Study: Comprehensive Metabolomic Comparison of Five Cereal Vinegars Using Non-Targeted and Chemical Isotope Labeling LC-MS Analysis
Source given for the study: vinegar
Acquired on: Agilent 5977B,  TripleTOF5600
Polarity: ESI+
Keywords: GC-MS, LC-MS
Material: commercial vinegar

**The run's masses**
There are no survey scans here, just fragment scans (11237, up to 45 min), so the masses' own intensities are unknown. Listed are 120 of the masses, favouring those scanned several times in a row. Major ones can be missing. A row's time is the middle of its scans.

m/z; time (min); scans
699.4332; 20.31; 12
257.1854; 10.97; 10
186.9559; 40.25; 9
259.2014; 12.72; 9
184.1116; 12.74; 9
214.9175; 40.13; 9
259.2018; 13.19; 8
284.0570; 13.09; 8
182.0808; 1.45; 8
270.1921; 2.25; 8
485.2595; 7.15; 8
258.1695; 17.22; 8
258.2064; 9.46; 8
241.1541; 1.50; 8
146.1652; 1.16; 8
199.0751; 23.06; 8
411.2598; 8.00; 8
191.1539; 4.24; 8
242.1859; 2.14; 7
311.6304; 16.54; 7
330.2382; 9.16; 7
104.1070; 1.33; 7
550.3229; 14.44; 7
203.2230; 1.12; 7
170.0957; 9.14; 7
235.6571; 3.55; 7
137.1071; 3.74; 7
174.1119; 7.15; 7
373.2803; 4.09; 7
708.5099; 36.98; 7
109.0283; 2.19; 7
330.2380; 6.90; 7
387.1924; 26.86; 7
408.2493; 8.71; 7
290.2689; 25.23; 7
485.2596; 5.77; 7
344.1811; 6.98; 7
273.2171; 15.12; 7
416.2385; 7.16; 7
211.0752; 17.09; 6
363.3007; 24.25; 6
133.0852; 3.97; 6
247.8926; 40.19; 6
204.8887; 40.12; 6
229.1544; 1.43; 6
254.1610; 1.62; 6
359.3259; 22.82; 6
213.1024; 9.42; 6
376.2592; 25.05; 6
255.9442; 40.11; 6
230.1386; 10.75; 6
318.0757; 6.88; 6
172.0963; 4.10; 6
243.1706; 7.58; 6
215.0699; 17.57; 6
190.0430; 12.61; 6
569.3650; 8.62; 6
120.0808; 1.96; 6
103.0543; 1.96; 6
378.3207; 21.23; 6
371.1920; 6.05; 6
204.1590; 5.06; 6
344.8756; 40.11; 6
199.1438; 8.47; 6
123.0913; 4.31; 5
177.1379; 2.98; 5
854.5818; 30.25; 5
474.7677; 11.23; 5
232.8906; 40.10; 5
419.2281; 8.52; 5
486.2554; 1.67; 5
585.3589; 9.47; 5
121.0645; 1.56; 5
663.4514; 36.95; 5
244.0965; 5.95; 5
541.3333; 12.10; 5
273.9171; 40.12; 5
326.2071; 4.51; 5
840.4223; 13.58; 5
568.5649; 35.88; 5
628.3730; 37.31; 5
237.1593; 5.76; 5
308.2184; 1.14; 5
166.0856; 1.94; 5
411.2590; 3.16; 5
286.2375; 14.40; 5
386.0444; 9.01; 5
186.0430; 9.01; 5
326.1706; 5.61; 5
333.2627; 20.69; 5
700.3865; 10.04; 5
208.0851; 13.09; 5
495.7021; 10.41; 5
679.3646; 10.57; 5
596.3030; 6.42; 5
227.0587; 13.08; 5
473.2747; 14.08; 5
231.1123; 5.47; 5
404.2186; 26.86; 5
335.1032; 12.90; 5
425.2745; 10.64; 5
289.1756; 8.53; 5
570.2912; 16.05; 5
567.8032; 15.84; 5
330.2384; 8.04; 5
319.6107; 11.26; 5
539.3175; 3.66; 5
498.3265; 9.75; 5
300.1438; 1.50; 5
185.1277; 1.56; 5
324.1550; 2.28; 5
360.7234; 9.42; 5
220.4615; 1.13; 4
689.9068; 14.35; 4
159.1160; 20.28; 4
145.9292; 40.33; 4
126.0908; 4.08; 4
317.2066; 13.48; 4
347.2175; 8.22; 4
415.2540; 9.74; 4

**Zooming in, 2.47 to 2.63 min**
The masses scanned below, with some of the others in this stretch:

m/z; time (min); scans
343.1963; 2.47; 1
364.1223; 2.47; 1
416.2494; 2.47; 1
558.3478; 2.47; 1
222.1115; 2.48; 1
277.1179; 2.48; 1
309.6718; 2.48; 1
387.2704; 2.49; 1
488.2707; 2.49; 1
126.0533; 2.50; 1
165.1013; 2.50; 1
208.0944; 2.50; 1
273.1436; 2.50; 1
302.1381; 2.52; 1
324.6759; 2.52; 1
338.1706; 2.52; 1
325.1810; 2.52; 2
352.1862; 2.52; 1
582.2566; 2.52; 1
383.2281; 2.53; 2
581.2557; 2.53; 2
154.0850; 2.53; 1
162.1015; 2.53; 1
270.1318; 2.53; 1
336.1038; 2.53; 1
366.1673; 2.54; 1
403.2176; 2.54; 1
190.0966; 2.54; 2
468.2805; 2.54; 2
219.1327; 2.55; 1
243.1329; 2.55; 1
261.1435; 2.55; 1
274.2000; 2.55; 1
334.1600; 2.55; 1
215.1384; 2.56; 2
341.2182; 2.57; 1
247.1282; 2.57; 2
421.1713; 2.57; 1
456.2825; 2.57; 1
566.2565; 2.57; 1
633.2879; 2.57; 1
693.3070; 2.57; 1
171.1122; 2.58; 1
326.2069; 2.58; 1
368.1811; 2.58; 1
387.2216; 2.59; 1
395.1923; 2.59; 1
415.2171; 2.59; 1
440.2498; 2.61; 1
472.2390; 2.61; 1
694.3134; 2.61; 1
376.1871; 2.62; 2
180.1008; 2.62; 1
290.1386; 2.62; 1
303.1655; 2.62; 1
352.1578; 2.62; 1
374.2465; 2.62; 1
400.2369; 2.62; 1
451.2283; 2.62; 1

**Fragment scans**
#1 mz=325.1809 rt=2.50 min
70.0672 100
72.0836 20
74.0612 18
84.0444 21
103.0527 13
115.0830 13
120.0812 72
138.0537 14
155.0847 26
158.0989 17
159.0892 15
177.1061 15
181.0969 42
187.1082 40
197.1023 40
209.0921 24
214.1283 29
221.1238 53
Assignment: Low-mass fragments fit 120.0812 C8H10N+, 84.0444 C4H6NO+, 74.0612 C3H8NO+. Often a marker: 120.0812 (phenylalanine immonium), 84.0444 (glutamate or glutamine fragment); isomers are possible. No formula scored well. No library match.

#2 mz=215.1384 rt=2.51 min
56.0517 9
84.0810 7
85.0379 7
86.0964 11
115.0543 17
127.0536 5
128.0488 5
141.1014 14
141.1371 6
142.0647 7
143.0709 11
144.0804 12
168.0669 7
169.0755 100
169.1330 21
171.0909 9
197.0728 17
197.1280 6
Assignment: Likely formula C10H18N2O3 ([M+H]+, ion C10H19N2O3+). Some main peaks are unassigned, so the spectrum may be mixed.

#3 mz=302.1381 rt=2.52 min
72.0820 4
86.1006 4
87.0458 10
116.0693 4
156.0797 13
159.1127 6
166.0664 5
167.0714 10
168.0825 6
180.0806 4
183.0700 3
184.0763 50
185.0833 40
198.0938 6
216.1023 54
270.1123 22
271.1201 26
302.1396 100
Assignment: Losses from the precursor: CH4O to 270.1123, C6H10O4 to 156.0797. Low-mass fragments fit 72.0820 C4H10N+. No formula scored well. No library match.

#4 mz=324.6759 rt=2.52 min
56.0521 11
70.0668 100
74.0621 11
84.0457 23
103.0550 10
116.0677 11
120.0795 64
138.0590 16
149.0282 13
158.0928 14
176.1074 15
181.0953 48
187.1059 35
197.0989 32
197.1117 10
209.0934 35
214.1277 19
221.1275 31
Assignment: Low-mass fragments fit 103.0550 C8H7+. No formula scored well. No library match.

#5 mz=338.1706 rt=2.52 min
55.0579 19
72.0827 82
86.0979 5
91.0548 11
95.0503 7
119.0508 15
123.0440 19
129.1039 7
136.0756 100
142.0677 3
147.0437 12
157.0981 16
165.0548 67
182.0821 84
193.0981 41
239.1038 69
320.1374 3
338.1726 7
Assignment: [M+H]+ of C16H23N3O5; a weak lead is Val-Gly-Tyr, CC(C)C(N)C(=O)NCC(=O)NC(Cc1ccc(O)cc1)C(=O)O or something close to it. Class: Polypeptides.
Assigned peaks: 91.0548 C7H7+; 95.0503 C6H7O+; 123.0440 C7H7O2+; 136.0756 C8H10NO+; 147.0437 C9H7O2+; 157.0981 C7H13N2O2+; 165.0548 C9H9O3+; 182.0821 C9H12NO3+; 193.0981 C10H13N2O2+; 239.1038 C11H15N2O4+ loss of C5H9NO; 338.1726 C16H24N3O5+ (precursor)

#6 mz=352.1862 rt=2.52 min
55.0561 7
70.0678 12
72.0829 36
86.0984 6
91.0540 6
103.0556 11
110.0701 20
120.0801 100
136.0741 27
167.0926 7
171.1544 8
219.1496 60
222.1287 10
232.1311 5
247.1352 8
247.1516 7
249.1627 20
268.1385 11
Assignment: [M+H]+ of C17H25N3O5; a weak lead is Phe-Val-Ser, CC(C)C(NC(=O)C(N)Cc1ccccc1)C(=O)NC(CO)C(=O)O or something close to it.
Assigned peaks: 91.0540 C7H7+; 120.0801 C8H10N+; 167.0926 C6H15O5+; 219.1496 C13H19N2O+; 222.1287 C16H16N+
Chance of each structure for C17H25N3O5 [M+H]+: Phe-Val-Ser, CC(C)C(NC(=O)C(N)Cc1ccccc1)C(=O)NC(CO)C(=O)O 0.08; Val-Phe-Ser, CC(C)C(N)C(=O)NC(Cc1ccccc1)C(=O)NC(CO)C(=O)O 0.05; Phe-Ser-Val, CC(C)C(NC(=O)C(CO)NC(=O)C(N)Cc1ccccc1)C(=O)O 0.04; none of these 0.83

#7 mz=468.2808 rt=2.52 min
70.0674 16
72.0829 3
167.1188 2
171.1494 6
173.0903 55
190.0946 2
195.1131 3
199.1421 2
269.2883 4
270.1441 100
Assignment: Likely formula C22H37N5O6 ([M+H]+, ion C22H38N5O6+). Class: Polypeptides.
Assigned peaks: 171.1494 C9H19N2O+; 270.1441 C12H20N3O4+
Chance of each structure for C22H37N5O6 [M+H]+: CC(C)C(N)C(=O)NC(C(=O)N1CCCC1C(=O)N1CCCC1C(=O)NCC(=O)O)C(C)C (in silico) 0.20; none of these 0.80

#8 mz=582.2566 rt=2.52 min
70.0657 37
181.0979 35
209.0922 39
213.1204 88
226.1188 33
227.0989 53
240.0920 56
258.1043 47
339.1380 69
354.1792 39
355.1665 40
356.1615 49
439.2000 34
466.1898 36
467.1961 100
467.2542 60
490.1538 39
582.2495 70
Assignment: Tentative composition C25H37N6O10+. The selected precursor is its M+1 isotope peak.

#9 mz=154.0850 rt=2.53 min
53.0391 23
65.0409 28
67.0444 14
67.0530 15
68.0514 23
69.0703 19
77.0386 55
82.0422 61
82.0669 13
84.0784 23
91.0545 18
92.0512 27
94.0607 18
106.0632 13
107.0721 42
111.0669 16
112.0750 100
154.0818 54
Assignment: Losses from the precursor: C2H2O to 112.0750. Low-mass fragments fit 91.0545 C7H7+, 77.0386 C6H5+, 69.0703 C5H9+, 53.0391 C4H5+. Often a marker: 91.0545 (benzyl or tropylium); isomers are possible. Formula candidates: C8H12NO2+, score 0.39. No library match.

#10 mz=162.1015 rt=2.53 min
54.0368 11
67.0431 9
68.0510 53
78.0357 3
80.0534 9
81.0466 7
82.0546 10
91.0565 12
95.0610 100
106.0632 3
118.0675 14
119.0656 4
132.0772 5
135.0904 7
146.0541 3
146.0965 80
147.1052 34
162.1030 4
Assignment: Composition C9H12N3+; not identified further. Possibly formed in the source. Some main peaks are unassigned, so the spectrum may be mixed.

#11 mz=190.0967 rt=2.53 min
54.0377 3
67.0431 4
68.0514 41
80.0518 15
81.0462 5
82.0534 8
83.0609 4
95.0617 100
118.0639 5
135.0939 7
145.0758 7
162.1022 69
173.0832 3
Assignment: Tentative composition C10H12N3O+. The call may need more than this one scan.

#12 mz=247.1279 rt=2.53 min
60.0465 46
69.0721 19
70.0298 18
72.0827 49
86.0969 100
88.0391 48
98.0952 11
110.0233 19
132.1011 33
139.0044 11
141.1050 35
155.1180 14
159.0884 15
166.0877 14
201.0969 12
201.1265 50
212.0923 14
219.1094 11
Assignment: Likely formula C10H18N2O5 ([M+H]+, ion C10H19N2O5+). This scan alone may not settle the call.
Assigned peaks: 70.0298 C3H4NO+; 86.0969 C5H12N+; 88.0391 C3H6NO2+; 110.0233 C5H4NO2+; 132.1011 C6H14NO2+; 155.1180 C8H15N2O+ loss of C2H4O4; 212.0923 C10H14NO4+ loss of H2O + NH3
Chance of each structure for C10H18N2O5 [M+H]+: beta-Aspartylleucine, CC(C)CC(NC(=O)CC(N)C(=O)O)C(=O)O 0.38; Asp-Ile, CCC(C)C(NC(=O)C(N)CC(=O)O)C(=O)O 0.03; none of these 0.59

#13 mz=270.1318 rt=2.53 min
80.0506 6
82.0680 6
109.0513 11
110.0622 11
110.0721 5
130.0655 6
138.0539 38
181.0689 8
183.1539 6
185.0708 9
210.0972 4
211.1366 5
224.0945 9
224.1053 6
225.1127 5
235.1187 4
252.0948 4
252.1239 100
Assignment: Low-mass fragments fit 130.0655 C9H8N+, 80.0506 C5H6N+. No formula scored well. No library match.

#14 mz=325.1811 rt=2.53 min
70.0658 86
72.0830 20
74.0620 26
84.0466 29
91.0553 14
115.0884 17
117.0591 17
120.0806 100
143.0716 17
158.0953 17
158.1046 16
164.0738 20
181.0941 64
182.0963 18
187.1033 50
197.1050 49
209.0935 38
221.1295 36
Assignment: Low-mass fragments fit 120.0806 C8H10N+, 91.0553 C7H7+, 70.0658 C4H8N+. Often a marker: 120.0806 (phenylalanine immonium), 70.0658 (proline immonium); isomers are possible. No formula scored well. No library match.

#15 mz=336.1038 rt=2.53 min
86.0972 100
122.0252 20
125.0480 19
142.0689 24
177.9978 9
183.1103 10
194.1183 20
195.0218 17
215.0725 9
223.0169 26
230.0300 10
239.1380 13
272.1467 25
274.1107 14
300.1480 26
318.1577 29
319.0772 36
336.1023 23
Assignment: Losses from the precursor: NH3 to 319.0772. Low-mass fragments fit 86.0972 C5H12N+. Often a marker: 86.0972 (leucine or isoleucine immonium); isomers are possible. Formula candidates: C12H22N3O4S2+, score 0.13. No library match.

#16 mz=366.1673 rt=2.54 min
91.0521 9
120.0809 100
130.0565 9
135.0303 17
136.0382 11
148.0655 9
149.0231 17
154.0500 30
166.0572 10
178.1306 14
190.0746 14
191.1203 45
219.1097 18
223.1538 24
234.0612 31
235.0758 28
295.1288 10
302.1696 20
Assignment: Low-mass fragments fit 120.0809 C8H10N+. Often a marker: 120.0809 (phenylalanine immonium); isomers are possible. No formula scored well. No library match.

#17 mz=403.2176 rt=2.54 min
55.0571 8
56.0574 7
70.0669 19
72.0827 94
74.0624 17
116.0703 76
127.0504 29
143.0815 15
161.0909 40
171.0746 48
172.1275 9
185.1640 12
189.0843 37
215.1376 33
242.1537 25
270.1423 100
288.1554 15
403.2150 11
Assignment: Low-mass fragments fit 143.0815 C6H11N2O2+, 116.0703 C5H10NO2+. No formula scored well. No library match.

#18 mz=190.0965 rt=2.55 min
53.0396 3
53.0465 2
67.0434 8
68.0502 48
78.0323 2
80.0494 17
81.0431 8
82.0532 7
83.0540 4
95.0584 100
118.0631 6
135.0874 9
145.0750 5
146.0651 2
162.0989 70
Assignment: Tentative composition C10H12N3O+. The call may need more than this one scan.

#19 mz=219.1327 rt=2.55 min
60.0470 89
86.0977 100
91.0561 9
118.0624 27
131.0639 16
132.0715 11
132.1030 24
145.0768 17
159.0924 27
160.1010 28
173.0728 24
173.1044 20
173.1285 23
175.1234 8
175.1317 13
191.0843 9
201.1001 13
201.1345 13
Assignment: Tentative composition C9H19N2O4+.

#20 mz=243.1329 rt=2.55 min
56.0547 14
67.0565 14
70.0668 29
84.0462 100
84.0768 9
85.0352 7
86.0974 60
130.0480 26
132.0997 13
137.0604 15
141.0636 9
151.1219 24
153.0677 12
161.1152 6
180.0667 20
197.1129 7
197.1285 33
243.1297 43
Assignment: Composition C11H19N2O4+; not identified further. This scan alone may not settle the call.

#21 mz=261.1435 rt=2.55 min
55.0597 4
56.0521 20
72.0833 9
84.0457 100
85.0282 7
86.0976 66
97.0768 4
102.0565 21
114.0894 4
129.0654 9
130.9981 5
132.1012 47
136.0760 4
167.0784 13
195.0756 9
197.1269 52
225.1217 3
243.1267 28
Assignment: Composition C11H21N2O5+; not identified further. This scan alone may not settle the call.

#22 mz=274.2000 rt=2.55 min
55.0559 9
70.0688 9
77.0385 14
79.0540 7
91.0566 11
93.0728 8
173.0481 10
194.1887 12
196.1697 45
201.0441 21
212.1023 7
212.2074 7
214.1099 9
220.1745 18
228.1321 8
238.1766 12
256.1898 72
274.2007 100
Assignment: Composition C14H28NO4+; not identified further.
Assigned peaks: 77.0385 C6H5+; 79.0540 C6H7+; 196.1697 C12H22NO+ loss of C2H6O3; 256.1898 C14H26NO3+ loss of H2O; 274.2007 C14H28NO4+ (precursor)

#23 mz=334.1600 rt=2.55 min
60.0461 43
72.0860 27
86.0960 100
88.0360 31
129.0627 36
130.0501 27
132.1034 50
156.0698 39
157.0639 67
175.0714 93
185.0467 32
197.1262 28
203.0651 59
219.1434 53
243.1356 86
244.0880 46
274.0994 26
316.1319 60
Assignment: Low-mass fragments fit 130.0501 C5H8NO3+, 86.0960 C5H12N+. Often a marker: 86.0960 (leucine or isoleucine immonium); isomers are possible. No formula scored well. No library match.

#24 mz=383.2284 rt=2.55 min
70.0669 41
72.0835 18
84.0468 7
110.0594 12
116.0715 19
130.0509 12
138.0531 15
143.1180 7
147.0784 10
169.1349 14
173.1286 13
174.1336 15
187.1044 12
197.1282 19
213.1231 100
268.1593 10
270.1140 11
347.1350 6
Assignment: Likely formula C18H30N4O5 ([M+H]+, ion C18H31N4O5+). Class: Polypeptides.
Assigned peaks: 110.0594 C6H8NO+; 116.0715 C5H10NO2+; 130.0509 C5H8NO3+; 143.1180 C7H15N2O+; 169.1349 C9H17N2O+; 173.1286 C8H17N2O2+; 197.1282 C10H17N2O2+; 213.1231 C10H17N2O3+
Chance of each structure for C18H30N4O5 [M+H]+: Ala-Val-Pro-Pro, CC(N)C(=O)NC(C(=O)N1CCCC1C(=O)N1CCCC1C(=O)O)C(C)C 0.08; CC(NC(=O)C(N)C(C)C)C(=O)N1CCCC1C(=O)N1CCCC1C(=O)O (in silico) 0.04; CC(NC(=O)C(NC(=O)C1CCCN1)C(C)C)C(=O)N1CCCC1C(=O)O (in silico) 0.03; none of these 0.85

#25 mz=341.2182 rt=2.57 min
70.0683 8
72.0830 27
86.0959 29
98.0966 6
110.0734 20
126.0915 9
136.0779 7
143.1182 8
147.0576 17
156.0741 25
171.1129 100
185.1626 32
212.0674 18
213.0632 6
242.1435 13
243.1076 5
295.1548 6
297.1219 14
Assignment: The ion at 171.1129 would be the monomer if this is a proton-bound dimer. Low-mass fragments fit 98.0966 C6H12N+, 86.0959 C5H12N+. Often a marker: 86.0959 (leucine or isoleucine immonium); isomers are possible. No formula scored well. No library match.

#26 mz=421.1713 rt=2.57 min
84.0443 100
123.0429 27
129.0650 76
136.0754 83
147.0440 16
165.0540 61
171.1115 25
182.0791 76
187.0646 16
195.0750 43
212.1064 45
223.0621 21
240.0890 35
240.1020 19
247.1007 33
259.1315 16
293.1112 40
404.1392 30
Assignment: Tentative composition C19H25N4O7+.
Assigned peaks: 84.0443 C4H6NO+; 123.0429 C5H5N3O+•; 136.0754 C8H10NO+; 147.0440 C9H7O2+; 165.0540 C9H9O3+; 212.1064 C14H14NO+; 223.0621 C12H7N4O+; 240.0890 C14H12N2O2+•; 240.1020 C15H14NO2+; 247.1007 C17H13NO+•; 259.1315 C14H17N3O2+•; 293.1112 C9H17N4O7+

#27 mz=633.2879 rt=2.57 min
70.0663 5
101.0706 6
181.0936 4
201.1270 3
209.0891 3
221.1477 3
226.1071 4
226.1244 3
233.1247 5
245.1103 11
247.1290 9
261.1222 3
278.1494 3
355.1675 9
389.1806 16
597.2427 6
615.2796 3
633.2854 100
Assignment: Losses from the precursor: H2O to 615.2796. Low-mass fragments fit 101.0706 C4H9N2O+, 70.0663 C4H8N+. Often a marker: 70.0663 (proline immonium); isomers are possible. No formula scored well. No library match.

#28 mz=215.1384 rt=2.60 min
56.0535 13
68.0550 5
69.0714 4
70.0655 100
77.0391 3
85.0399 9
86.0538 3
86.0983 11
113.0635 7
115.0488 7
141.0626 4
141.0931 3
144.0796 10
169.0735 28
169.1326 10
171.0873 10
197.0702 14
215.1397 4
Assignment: Likely formula C10H18N2O3 ([M+H]+, ion C10H19N2O3+). This scan alone may not settle the call.
Assigned peaks: 70.0655 C4H8N+; 85.0399 C3H5N2O+; 169.0735 C8H11NO3+•; 215.1397 C10H19N2O3+ (precursor)

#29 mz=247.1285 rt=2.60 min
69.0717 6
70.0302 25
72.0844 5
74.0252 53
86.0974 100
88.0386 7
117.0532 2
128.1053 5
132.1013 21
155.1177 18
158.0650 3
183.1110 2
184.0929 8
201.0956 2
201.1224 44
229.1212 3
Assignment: [M+H]+ of C10H18N2O5; a weak lead is aspartylleucine, CC(C)CC(NC(=O)C(N)CC(=O)O)C(=O)O or something close to it. Class: Carboxylic acids and derivatives. This scan alone may not settle the call.
Assigned peaks: 86.0974 C5H12N+; 88.0386 C3H6NO2+; 132.1013 C6H14NO2+; 155.1177 C8H15N2O+ loss of C2H4O4; 201.1224 C9H17N2O3+ loss of CH2O2

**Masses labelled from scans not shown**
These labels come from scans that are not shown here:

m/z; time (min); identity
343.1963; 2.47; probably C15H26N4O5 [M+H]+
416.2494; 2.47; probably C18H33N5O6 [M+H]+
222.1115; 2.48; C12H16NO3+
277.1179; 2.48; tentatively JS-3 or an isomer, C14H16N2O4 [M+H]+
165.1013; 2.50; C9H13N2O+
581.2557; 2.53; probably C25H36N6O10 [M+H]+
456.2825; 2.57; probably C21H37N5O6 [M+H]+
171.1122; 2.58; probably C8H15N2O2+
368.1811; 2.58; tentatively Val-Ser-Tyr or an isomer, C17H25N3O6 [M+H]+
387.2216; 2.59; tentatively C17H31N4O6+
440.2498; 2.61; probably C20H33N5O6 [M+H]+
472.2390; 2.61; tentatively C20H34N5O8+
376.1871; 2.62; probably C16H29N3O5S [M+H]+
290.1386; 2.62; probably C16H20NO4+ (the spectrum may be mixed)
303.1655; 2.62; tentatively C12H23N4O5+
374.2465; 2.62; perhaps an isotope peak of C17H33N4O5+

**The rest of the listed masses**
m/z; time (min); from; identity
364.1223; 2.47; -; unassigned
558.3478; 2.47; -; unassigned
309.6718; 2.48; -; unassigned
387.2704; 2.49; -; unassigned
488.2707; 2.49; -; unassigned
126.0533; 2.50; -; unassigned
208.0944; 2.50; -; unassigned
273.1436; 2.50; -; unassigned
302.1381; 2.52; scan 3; unassigned
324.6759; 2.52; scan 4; unassigned
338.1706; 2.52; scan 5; tentatively Val-Gly-Tyr or an isomer, C16H23N3O5 [M+H]+
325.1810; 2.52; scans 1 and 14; unassigned
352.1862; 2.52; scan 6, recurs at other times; tentatively Phe-Val-Ser or an isomer, C17H25N3O5 [M+H]+ (perhaps background, or a peak's tail)
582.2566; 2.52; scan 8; perhaps an isotope peak of C25H37N6O10+
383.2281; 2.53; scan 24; probably C18H30N4O5 [M+H]+
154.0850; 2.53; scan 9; unassigned
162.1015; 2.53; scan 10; probably C9H12N3+ (the spectrum may be mixed)
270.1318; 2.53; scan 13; unassigned
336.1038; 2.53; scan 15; unassigned
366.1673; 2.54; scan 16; unassigned
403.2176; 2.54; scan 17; unassigned
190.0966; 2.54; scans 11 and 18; tentatively C10H12N3O+
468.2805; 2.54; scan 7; probably C22H37N5O6 [M+H]+
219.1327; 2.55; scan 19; tentatively C9H19N2O4+
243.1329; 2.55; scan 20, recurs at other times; probably C11H19N2O4+ (perhaps background, or a peak's tail)
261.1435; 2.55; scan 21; probably C11H21N2O5+
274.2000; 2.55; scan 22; C14H28NO4+
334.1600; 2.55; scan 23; unassigned
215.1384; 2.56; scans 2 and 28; probably C10H18N2O3 [M+H]+ (the spectrum may be mixed)
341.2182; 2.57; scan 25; unassigned
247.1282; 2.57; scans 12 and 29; tentatively aspartylleucine or an isomer, C10H18N2O5 [M+H]+
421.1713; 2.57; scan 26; tentatively C19H25N4O7+
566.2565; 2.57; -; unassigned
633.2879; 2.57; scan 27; unassigned
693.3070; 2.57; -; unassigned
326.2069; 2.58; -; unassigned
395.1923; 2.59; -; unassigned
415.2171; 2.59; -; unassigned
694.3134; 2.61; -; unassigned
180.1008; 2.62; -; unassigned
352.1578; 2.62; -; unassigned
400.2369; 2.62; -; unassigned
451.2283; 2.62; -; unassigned